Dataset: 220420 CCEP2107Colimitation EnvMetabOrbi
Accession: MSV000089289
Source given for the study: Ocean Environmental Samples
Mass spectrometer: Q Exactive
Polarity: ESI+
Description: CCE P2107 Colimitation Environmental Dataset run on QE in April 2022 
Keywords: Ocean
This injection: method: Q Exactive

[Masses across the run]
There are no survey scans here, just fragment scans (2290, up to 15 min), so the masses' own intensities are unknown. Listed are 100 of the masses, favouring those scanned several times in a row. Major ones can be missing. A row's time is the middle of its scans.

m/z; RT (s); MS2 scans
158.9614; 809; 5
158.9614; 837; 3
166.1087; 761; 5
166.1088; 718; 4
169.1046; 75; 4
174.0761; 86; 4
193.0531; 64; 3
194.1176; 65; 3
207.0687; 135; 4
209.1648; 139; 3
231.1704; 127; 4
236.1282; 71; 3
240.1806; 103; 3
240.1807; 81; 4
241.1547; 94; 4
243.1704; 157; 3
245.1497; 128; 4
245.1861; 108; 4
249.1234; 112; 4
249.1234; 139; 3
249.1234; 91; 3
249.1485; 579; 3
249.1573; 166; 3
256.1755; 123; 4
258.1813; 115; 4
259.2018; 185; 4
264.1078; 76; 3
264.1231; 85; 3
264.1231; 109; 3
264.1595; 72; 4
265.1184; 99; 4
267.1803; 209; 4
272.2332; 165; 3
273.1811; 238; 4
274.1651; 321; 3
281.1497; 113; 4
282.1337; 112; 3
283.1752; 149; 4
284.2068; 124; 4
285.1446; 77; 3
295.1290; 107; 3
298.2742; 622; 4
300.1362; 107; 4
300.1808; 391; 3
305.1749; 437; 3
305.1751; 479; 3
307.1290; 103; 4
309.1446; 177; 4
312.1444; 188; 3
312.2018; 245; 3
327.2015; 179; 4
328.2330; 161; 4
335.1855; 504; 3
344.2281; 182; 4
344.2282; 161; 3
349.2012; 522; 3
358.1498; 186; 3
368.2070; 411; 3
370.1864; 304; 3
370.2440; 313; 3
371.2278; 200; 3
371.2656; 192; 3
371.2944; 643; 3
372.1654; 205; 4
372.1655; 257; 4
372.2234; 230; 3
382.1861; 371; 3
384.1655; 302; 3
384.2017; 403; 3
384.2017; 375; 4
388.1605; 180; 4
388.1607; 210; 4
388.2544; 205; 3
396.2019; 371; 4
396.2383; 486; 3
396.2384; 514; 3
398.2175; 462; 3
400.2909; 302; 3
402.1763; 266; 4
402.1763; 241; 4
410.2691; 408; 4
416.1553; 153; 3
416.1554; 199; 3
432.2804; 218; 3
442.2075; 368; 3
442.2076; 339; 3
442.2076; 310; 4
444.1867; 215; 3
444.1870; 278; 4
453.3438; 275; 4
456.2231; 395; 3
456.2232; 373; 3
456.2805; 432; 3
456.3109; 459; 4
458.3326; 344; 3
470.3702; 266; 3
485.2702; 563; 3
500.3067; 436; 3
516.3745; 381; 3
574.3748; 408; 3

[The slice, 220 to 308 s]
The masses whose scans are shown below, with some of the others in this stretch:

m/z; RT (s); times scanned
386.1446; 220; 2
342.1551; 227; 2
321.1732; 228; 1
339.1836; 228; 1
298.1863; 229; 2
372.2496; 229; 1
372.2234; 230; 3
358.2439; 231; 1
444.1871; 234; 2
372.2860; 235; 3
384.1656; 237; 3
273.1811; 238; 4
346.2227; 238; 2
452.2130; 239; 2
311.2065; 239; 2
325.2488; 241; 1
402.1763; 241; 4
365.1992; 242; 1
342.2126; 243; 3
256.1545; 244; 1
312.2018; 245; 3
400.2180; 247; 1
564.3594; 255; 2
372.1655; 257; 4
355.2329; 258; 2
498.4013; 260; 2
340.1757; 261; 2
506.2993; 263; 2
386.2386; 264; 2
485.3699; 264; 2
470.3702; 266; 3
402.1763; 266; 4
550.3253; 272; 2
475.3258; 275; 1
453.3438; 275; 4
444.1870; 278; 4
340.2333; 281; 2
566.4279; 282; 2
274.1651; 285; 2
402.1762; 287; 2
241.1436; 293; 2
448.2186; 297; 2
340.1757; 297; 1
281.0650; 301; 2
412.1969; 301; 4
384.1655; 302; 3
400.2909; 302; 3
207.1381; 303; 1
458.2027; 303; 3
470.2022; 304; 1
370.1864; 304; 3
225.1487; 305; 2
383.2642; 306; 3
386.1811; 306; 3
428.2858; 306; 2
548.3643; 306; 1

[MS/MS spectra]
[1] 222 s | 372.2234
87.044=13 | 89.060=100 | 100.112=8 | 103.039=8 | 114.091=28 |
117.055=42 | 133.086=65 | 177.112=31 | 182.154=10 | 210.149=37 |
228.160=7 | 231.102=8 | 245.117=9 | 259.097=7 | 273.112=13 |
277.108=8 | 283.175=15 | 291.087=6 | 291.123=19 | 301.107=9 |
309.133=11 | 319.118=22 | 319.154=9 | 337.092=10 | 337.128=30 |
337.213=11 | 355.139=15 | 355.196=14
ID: Ion formula C15H34NO9+; adduct and structure open.
Peak assignments:
- m/z 355.196 C15H31O9+ (loss of NH3)
- m/z 283.175 C12H27O7+ (loss of C3H7NO2)
- m/z 228.160 C12H22NO3+
- m/z 210.149 C12H20NO2+
- m/z 182.154 C11H20NO+
- m/z 177.112 C8H17O4+
- m/z 133.086 C6H13O3+
- m/z 117.055 C5H9O3+
- m/z 103.039 C4H7O3+
- m/z 89.060 C4H9O2+
- m/z 87.044 C4H7O2+

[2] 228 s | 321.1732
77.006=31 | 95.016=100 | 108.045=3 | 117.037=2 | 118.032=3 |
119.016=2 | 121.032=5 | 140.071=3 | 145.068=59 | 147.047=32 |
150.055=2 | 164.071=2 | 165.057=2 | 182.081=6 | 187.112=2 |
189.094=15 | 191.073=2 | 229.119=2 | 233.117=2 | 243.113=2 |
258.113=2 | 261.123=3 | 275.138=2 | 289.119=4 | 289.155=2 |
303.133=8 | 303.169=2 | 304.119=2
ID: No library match. Candidate ion formulas, none certain: C15H29O5S+, score 0.35.

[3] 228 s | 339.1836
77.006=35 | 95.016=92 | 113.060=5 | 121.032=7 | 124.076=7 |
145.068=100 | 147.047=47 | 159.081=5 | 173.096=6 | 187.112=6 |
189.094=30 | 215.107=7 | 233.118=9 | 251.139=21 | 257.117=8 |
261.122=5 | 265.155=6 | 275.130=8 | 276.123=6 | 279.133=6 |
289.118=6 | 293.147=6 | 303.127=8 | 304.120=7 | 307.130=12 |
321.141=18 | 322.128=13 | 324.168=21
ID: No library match. Candidate ion formulas, none certain: C15H31O6S+, score 0.30. Small ions: 124.076 C7H10NO+, 113.060 C6H9O2+.

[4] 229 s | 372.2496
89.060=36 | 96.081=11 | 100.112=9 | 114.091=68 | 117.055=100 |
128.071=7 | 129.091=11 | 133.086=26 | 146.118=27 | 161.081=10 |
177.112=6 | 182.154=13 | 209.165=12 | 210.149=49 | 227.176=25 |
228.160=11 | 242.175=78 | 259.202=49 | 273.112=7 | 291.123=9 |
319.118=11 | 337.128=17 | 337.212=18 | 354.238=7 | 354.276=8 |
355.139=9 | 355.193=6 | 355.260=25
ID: Ion formula probably C18H34N3O5+.
Peak assignments:
- m/z 354.238 C18H32N3O4+ (loss of H2O)
- m/z 337.212 C18H29N2O4+ (loss of H2O + NH3)
- m/z 259.202 C13H27N2O3+
- m/z 242.175 C13H24NO3+
- m/z 228.160 C12H22NO3+
- m/z 227.176 C12H23N2O2+
- m/z 210.149 C12H20NO2+
- m/z 209.165 C12H21N2O+
- m/z 182.154 C11H20NO+
- m/z 161.081 C7H13O4+
- m/z 146.118 C7H16NO2+
- m/z 129.091 C7H13O2+
- m/z 128.071 C6H10NO2+
- m/z 117.055 C5H9O3+
- m/z 114.091 C6H12NO+
- m/z 100.112 C6H14N+
- m/z 96.081 C6H10N+

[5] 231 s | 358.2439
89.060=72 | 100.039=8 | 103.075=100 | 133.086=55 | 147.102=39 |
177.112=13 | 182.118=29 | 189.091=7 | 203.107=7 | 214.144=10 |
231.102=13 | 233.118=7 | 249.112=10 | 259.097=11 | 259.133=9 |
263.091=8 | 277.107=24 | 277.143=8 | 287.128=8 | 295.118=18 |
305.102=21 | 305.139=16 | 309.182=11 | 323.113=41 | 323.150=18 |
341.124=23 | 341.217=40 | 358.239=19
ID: Ion formula C15H36NO8+; adduct and structure open.
Peak assignments:
- m/z 341.217 C15H33O8+ (loss of NH3)
- m/z 189.091 C12H13O2+
- m/z 182.118 C10H16NO2+
- m/z 177.112 C8H17O4+
- m/z 147.102 C7H15O3+
- m/z 133.086 C6H13O3+
- m/z 103.075 C5H11O2+
- m/z 89.060 C4H9O2+

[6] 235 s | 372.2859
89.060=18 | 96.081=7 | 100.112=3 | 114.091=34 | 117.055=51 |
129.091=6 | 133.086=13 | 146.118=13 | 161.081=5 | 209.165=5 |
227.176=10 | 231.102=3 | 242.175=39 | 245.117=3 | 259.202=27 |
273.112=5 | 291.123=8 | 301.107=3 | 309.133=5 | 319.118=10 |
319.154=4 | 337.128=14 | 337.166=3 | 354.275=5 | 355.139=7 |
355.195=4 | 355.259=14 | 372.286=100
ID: C19H38N3O4+; most likely C19H37N3O4 as [M+H]+. No structure assigned.
Chance of each structure for C19H37N3O4 [M+H]+:
- COC(=O)CCCCCNC(=O)CCCCCNC(=O)CCCCCN (in silico), p=16%
- something else, p=84%
Peak assignments:
- m/z 372.286 C19H38N3O4+ precursor
- m/z 355.259 C19H35N2O4+ (loss of NH3)
- m/z 354.275 C19H36N3O3+ (loss of H2O)
- m/z 259.202 C13H27N2O3+
- m/z 242.175 C13H24NO3+
- m/z 227.176 C12H23N2O2+
- m/z 209.165 C12H21N2O+
- m/z 161.081 C7H13O4+
- m/z 146.118 C7H16NO2+
- m/z 129.091 C7H13O2+
- m/z 117.055 C5H9O3+
- m/z 114.091 C6H12NO+
- m/z 100.112 C6H14N+
- m/z 96.081 C6H10N+

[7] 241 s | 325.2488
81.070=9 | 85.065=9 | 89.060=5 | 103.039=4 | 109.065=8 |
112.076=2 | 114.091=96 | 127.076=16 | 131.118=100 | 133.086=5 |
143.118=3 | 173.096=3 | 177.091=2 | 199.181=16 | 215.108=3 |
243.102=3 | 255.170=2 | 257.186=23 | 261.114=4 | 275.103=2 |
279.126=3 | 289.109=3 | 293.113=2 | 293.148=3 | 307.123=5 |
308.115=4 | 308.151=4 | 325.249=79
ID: Ion formula C18H33N2O3+; adduct and structure open.
Peak assignments:
- m/z 325.249 C18H33N2O3+ precursor
- m/z 257.186 C13H25N2O3+ (loss of C5H8)
- m/z 199.181 C11H23N2O+
- m/z 131.118 C6H15N2O+
- m/z 127.076 C7H11O2+
- m/z 114.091 C6H12NO+
- m/z 109.065 C7H9O+
- m/z 103.039 C4H7O3+
- m/z 85.065 C5H9O+
- m/z 81.070 C6H9+

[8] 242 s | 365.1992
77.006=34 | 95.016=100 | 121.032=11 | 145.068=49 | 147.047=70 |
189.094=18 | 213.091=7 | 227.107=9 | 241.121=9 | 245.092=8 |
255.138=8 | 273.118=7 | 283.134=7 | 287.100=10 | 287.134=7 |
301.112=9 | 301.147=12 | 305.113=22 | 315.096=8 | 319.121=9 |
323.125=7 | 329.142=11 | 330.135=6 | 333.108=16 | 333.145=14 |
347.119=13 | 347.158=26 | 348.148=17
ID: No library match. Candidate ion formulas, none certain: C17H33O6S+, score 0.09.

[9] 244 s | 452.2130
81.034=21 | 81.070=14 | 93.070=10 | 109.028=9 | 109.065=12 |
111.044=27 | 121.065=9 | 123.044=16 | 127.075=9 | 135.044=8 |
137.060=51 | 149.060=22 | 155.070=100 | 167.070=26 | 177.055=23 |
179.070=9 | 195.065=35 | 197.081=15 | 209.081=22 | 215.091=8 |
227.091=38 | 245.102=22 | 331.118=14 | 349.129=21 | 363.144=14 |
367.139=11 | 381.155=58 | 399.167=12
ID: C19H34NO11+; most likely C19H30O11 as [M+NH4]+. No structure assigned.
Peak assignments:
- m/z 381.155 C19H25O8+
- m/z 367.139 C18H23O8+
- m/z 363.144 C19H23O7+
- m/z 349.129 C18H21O7+
- m/z 245.102 C11H17O6+
- m/z 227.091 C11H15O5+
- m/z 215.091 C10H15O5+
- m/z 209.081 C11H13O4+
- m/z 197.081 C10H13O4+
- m/z 195.065 C10H11O4+
- m/z 179.070 C10H11O3+
- m/z 177.055 C10H9O3+
- m/z 167.070 C9H11O3+
- m/z 155.070 C8H11O3+
- m/z 149.060 C9H9O2+
- m/z 137.060 C8H9O2+
- m/z 135.044 C8H7O2+
- m/z 127.075 C7H11O2+
- m/z 123.044 C7H7O2+
- m/z 121.065 C8H9O+
- m/z 111.044 C6H7O2+
- m/z 109.065 C7H9O+
- m/z 109.028 C6H5O2+
- m/z 93.070 C7H9+
- m/z 81.070 C6H9+
- m/z 81.034 C5H5O+

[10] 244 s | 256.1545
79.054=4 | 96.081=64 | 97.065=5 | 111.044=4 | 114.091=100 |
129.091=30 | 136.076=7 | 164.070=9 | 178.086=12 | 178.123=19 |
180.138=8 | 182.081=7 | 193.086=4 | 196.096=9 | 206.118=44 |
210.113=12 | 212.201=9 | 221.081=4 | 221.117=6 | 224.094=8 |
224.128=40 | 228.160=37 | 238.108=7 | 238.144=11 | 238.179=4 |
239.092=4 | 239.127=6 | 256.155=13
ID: Ion formula C13H22NO4+; adduct and structure open.
Peak assignments:
- m/z 256.155 C13H22NO4+ precursor
- m/z 238.144 C13H20NO3+ (loss of H2O)
- m/z 228.160 C12H22NO3+ (loss of CO)
- m/z 224.128 C12H18NO3+ (loss of CH4O)
- m/z 221.117 C13H17O3+ (loss of H2O + NH3)
- m/z 210.113 C11H16NO3+ (loss of C2H6O)
- m/z 206.118 C12H16NO2+
- m/z 196.096 C10H14NO3+ (loss of C3H8O)
- m/z 182.081 C9H12NO3+ (loss of C4H10O)
- m/z 180.138 C11H18NO+ (loss of C2H4O3)
- m/z 178.123 C11H16NO+ (loss of C2H6O3)
- m/z 178.086 C10H12NO2+
- m/z 136.076 C8H10NO+
- m/z 129.091 C7H13O2+
- m/z 114.091 C6H12NO+
- m/z 97.065 C6H9O+
- m/z 96.081 C6H10N+

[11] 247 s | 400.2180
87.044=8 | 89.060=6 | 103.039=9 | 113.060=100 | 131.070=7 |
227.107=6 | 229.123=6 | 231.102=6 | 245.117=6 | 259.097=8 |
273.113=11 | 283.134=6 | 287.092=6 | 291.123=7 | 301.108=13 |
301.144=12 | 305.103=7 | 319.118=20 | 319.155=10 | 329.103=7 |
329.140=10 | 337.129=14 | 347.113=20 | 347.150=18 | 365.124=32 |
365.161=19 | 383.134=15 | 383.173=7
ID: Ion formula probably C16H34NO10+. The call may need more than this one scan. Some main peaks are unassigned, so the spectrum may be mixed.

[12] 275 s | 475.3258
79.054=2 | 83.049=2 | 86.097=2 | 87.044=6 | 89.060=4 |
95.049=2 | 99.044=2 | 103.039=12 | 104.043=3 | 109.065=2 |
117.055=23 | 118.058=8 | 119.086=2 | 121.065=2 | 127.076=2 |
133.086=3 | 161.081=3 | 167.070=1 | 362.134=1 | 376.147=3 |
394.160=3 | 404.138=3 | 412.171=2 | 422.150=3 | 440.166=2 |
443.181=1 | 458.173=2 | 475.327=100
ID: Ion formula probably C24H44N4NaO4+. This ion alone may not settle the call.
Peak assignments:
- m/z 475.327 C24H44N4NaO4+ precursor
- m/z 167.070 C9H11O3+
- m/z 161.081 C7H13O4+
- m/z 127.076 C7H11O2+
- m/z 121.065 C8H9O+
- m/z 119.086 C9H11+
- m/z 117.055 C5H9O3+
- m/z 109.065 C7H9O+
- m/z 103.039 C4H7O3+
- m/z 99.044 C5H7O2+
- m/z 95.049 C6H7O+
- m/z 87.044 C4H7O2+
- m/z 86.097 C5H12N+
- m/z 83.049 C5H7O+
- m/z 79.054 C6H7+

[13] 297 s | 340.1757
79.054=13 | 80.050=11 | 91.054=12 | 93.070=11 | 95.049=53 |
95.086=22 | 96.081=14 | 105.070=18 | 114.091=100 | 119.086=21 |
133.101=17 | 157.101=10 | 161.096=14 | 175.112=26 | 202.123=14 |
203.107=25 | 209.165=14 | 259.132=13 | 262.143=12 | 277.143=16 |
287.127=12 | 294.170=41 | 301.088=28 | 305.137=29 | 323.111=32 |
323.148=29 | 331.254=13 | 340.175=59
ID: Ion formula C17H26NO6+; adduct and structure open. A better scan would help confirm this.
Peak assignments:
- m/z 340.175 C17H26NO6+ precursor
- m/z 323.148 C17H23O6+ (loss of NH3)
- m/z 294.170 C16H24NO4+ (loss of CH2O2)
- m/z 277.143 C16H21O4+ (loss of CH5NO2)
- m/z 262.143 C15H20NO3+ (loss of C2H6O3)
- m/z 259.132 C16H19O3+
- m/z 203.107 C13H15O2+
- m/z 202.123 C13H16NO+
- m/z 175.112 C12H15O+
- m/z 161.096 C11H13O+
- m/z 157.101 C12H13+
- m/z 133.101 C10H13+
- m/z 119.086 C9H11+
- m/z 105.070 C8H9+
- m/z 95.086 C7H11+
- m/z 95.049 C6H7O+
- m/z 93.070 C7H9+
- m/z 91.054 C7H7+
- m/z 79.054 C6H7+

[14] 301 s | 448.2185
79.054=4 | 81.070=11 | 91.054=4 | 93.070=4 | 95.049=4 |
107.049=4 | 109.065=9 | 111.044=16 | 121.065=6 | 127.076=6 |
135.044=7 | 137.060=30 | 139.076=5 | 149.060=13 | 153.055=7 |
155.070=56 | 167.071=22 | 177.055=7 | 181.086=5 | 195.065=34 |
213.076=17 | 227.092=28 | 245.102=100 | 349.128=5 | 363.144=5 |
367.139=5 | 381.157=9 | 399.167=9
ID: C20H34NO10+; most likely C20H30O10 as [M+NH4]+. No structure assigned.
Peak assignments:
- m/z 367.139 C18H23O8+
- m/z 363.144 C19H23O7+
- m/z 349.128 C18H21O7+
- m/z 245.102 C11H17O6+
- m/z 227.092 C11H15O5+
- m/z 213.076 C10H13O5+
- m/z 195.065 C10H11O4+
- m/z 181.086 C10H13O3+
- m/z 177.055 C10H9O3+
- m/z 167.071 C9H11O3+
- m/z 155.070 C8H11O3+
- m/z 153.055 C8H9O3+
- m/z 149.060 C9H9O2+
- m/z 139.076 C8H11O2+
- m/z 137.060 C8H9O2+
- m/z 135.044 C8H7O2+
- m/z 127.076 C7H11O2+
- m/z 121.065 C8H9O+
- m/z 111.044 C6H7O2+
- m/z 109.065 C7H9O+
- m/z 107.049 C7H7O+
- m/z 93.070 C7H9+
- m/z 81.070 C6H9+

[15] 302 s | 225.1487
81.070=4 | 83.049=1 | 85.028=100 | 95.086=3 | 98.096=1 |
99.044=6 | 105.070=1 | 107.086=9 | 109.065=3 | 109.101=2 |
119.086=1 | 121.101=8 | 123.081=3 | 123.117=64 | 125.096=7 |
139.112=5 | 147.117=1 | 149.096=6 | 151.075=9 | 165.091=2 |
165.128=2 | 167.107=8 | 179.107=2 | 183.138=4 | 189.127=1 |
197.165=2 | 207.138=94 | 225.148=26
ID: C13H21O3+; most likely C13H20O3 as [M+H]+. No structure assigned.
Peak assignments:
- m/z 225.148 C13H21O3+ precursor
- m/z 207.138 C13H19O2+ (loss of H2O)
- m/z 167.107 C10H15O2+ (loss of C3H6O)
- m/z 151.075 C9H11O2+ (loss of C4H10O)
- m/z 149.096 C10H13O+ (loss of C3H8O2)
- m/z 139.112 C9H15O+ (loss of C4H6O2)
- m/z 125.096 C8H13O+
- m/z 123.117 C9H15+
- m/z 121.101 C9H13+
- m/z 107.086 C8H11+
- m/z 99.044 C5H7O2+
- m/z 85.028 C4H5O2+

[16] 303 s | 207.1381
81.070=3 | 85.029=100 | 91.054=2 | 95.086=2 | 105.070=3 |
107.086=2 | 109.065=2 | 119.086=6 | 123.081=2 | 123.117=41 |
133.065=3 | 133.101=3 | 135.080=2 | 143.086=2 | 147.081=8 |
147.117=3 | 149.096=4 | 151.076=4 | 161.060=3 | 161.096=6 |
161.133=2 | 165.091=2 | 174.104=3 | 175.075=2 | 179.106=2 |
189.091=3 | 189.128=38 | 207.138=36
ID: Ion formula C13H19O2+; adduct and structure open.
Peak assignments:
- m/z 207.138 C13H19O2+ precursor
- m/z 189.128 C13H17O+ (loss of H2O)
- m/z 161.096 C11H13O+ (loss of C2H6O)
- m/z 151.076 C9H11O2+ (loss of C4H8)
- m/z 147.081 C10H11O+ (loss of C3H8O)
- m/z 123.117 C9H15+ (loss of C4H4O2)
- m/z 119.086 C9H11+ (loss of C4H8O2)
- m/z 85.029 C4H5O2+

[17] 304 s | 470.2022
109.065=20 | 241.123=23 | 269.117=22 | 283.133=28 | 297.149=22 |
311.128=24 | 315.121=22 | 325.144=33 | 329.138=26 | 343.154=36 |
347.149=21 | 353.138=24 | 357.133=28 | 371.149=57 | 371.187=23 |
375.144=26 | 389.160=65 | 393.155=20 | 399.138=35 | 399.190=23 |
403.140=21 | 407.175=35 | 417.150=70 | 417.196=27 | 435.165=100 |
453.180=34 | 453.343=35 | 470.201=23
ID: C22H32NO10+; most likely C22H28O10 as [M+NH4]+. No structure assigned.
Peak assignments:
- m/z 470.201 C22H32NO10+ precursor
- m/z 435.165 C22H27O9+ (loss of H2O + NH3)
- m/z 403.140 C21H23O8+
- m/z 393.155 C20H25O8+ (loss of C2H7NO2)
- m/z 389.160 C21H25O7+
- m/z 375.144 C20H23O7+
- m/z 371.149 C21H23O6+
- m/z 357.133 C20H21O6+
- m/z 353.138 C21H21O5+
- m/z 347.149 C19H23O6+
- m/z 343.154 C20H23O5+
- m/z 329.138 C19H21O5+
- m/z 325.144 C20H21O4+
- m/z 311.128 C19H19O4+
- m/z 297.149 C19H21O3+
- m/z 241.123 C16H17O2+
- m/z 109.065 C7H9O+

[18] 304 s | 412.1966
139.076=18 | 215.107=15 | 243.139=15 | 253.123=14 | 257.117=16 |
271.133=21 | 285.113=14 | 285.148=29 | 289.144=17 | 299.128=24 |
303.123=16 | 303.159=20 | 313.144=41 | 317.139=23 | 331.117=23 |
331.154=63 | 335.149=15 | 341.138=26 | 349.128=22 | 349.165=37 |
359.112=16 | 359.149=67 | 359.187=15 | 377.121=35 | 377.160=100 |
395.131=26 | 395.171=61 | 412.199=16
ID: C20H30NO8+; most likely C20H26O8 as [M+NH4]+. No structure assigned.
Peak assignments:
- m/z 412.199 C20H30NO8+ precursor
- m/z 395.171 C20H27O8+ (loss of NH3)
- m/z 377.160 C20H25O7+ (loss of H2O + NH3)
- m/z 359.149 C20H23O6+ (loss of 2 H2O + NH3)
- m/z 349.165 C19H25O6+ (loss of CH5NO2)
- m/z 349.128 C18H21O7+
- m/z 341.138 C20H21O5+
- m/z 335.149 C18H23O6+ (loss of C2H7NO2)
- m/z 331.154 C19H23O5+
- m/z 331.117 C18H19O6+
- m/z 317.139 C18H21O5+
- m/z 313.144 C19H21O4+
- m/z 303.159 C18H23O4+
- m/z 303.123 C17H19O5+
- m/z 299.128 C18H19O4+
- m/z 289.144 C17H21O4+
- m/z 285.148 C18H21O3+
- m/z 285.113 C17H17O4+
- m/z 271.133 C17H19O3+
- m/z 253.123 C17H17O2+
- m/z 243.139 C16H19O2+
- m/z 215.107 C14H15O2+
- m/z 139.076 C8H11O2+

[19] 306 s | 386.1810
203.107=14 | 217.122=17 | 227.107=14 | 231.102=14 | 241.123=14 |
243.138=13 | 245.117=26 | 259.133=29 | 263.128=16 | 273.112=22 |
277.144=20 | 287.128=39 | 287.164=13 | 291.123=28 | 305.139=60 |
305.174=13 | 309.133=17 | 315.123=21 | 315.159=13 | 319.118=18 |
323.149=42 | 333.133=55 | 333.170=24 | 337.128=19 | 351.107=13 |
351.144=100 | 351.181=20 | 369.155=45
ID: C18H28NO8+; most likely C18H24O8 as [M+NH4]+. No structure assigned.
Peak assignments:
- m/z 369.155 C18H25O8+ (loss of NH3)
- m/z 351.144 C18H23O7+ (loss of H2O + NH3)
- m/z 337.128 C17H21O7+
- m/z 333.133 C18H21O6+ (loss of 2 H2O + NH3)
- m/z 323.149 C17H23O6+ (loss of CH5NO2)
- m/z 319.118 C17H19O6+
- m/z 315.123 C18H19O5+
- m/z 309.133 C16H21O6+ (loss of C2H7NO2)
- m/z 305.139 C17H21O5+
- m/z 291.123 C16H19O5+
- m/z 287.128 C17H19O4+
- m/z 277.144 C16H21O4+
- m/z 273.112 C16H17O4+
- m/z 263.128 C15H19O4+
- m/z 259.133 C16H19O3+
- m/z 245.117 C15H17O3+
- m/z 243.138 C16H19O2+
- m/z 241.123 C16H17O2+
- m/z 227.107 C15H15O2+
- m/z 217.122 C14H17O2+
- m/z 203.107 C13H15O2+

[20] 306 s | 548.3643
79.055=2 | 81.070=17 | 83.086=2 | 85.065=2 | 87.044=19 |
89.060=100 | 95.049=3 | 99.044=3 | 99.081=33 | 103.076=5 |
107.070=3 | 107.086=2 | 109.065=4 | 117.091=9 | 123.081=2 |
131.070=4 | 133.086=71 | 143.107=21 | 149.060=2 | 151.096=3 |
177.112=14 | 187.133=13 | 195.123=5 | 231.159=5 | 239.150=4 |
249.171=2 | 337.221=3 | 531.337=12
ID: C24H54NO12+; most likely C24H50O12 as [M+NH4]+. No structure assigned.
Peak assignments:
- m/z 531.337 C24H51O12+ (loss of NH3)
- m/z 239.150 C10H23O6+
- m/z 231.159 C12H23O4+
- m/z 195.123 C8H19O5+
- m/z 187.133 C10H19O3+
- m/z 177.112 C8H17O4+
- m/z 143.107 C8H15O2+
- m/z 133.086 C6H13O3+
- m/z 131.070 C6H11O3+
- m/z 117.091 C6H13O2+
- m/z 109.065 C7H9O+
- m/z 103.076 C5H11O2+
- m/z 99.081 C6H11O+
- m/z 89.060 C4H9O2+
- m/z 87.044 C4H7O2+
- m/z 81.070 C6H9+

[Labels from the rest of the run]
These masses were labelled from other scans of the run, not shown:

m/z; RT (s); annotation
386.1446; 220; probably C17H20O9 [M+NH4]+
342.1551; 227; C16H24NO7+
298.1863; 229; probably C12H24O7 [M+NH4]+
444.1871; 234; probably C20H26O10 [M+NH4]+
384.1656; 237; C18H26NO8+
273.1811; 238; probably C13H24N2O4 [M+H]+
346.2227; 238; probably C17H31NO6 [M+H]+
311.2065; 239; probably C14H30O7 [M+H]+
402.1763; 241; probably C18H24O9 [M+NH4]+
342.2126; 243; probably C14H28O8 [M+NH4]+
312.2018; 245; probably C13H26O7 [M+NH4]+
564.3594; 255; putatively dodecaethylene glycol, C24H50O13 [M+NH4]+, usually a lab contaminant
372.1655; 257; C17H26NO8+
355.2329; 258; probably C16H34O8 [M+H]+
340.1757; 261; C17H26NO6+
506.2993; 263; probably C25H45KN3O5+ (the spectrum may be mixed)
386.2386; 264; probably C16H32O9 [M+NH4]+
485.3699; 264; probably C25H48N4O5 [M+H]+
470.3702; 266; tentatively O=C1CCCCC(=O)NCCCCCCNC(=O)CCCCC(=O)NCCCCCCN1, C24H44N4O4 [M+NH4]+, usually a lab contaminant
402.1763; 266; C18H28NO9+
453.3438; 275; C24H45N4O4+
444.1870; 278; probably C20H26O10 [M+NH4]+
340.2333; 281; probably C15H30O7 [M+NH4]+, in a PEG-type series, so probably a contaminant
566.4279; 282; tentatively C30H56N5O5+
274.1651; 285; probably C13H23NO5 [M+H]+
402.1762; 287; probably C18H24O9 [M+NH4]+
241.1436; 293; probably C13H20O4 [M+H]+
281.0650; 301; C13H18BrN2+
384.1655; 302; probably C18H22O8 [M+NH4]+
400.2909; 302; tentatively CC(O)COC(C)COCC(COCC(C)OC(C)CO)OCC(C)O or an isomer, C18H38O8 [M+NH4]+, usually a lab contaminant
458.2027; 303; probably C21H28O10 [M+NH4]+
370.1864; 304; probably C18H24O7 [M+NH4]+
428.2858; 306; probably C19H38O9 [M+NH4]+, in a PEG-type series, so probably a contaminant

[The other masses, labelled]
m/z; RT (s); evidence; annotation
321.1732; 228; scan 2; unknown
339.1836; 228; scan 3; unknown
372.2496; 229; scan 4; tentatively C18H34N3O5+
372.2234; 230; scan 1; C15H34NO9+, in a PEG-type series, so probably a contaminant
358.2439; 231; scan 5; C15H36NO8+
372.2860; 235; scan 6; probably C19H37N3O4 [M+H]+
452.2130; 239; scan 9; probably C19H30O11 [M+NH4]+
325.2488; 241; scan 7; C18H33N2O3+
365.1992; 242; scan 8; unknown
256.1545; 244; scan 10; C13H22NO4+
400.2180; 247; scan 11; tentatively C16H34NO10+ (the spectrum may be mixed)
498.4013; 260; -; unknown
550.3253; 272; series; likely an ethoxylated polymer, in a series with steps of C2H4O
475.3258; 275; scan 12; tentatively C24H44N4NaO4+
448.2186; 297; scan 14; probably C20H30O10 [M+NH4]+
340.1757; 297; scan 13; probably C17H26NO6+
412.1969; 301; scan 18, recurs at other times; probably C20H26O8 [M+NH4]+ (perhaps background, or a peak's tail)
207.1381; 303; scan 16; C13H19O2+
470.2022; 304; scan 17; probably C22H28O10 [M+NH4]+
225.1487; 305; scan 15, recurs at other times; probably C13H20O3 [M+H]+ (perhaps background, or a peak's tail)
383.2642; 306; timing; probably [M+H]+ of the molecule that gives 400.2909 (tentatively CC(O)COC(C)COCC(COCC(C)OC(C)CO)OCC(C)O or an isomer), usually a lab contaminant
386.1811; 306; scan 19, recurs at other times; probably C18H24O8 [M+NH4]+ (perhaps background, or a peak's tail)
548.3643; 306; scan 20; probably C24H50O12 [M+NH4]+

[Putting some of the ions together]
- At 302 s, 2 masses probably come from one molecule, tentatively CC(O)COC(C)COCC(COCC(C)OC(C)CO)OCC(C)O or an isomer (C18H38O8), usually a lab contaminant: 400.2909 [M+NH4]+ and 383.2642 [M+H]+.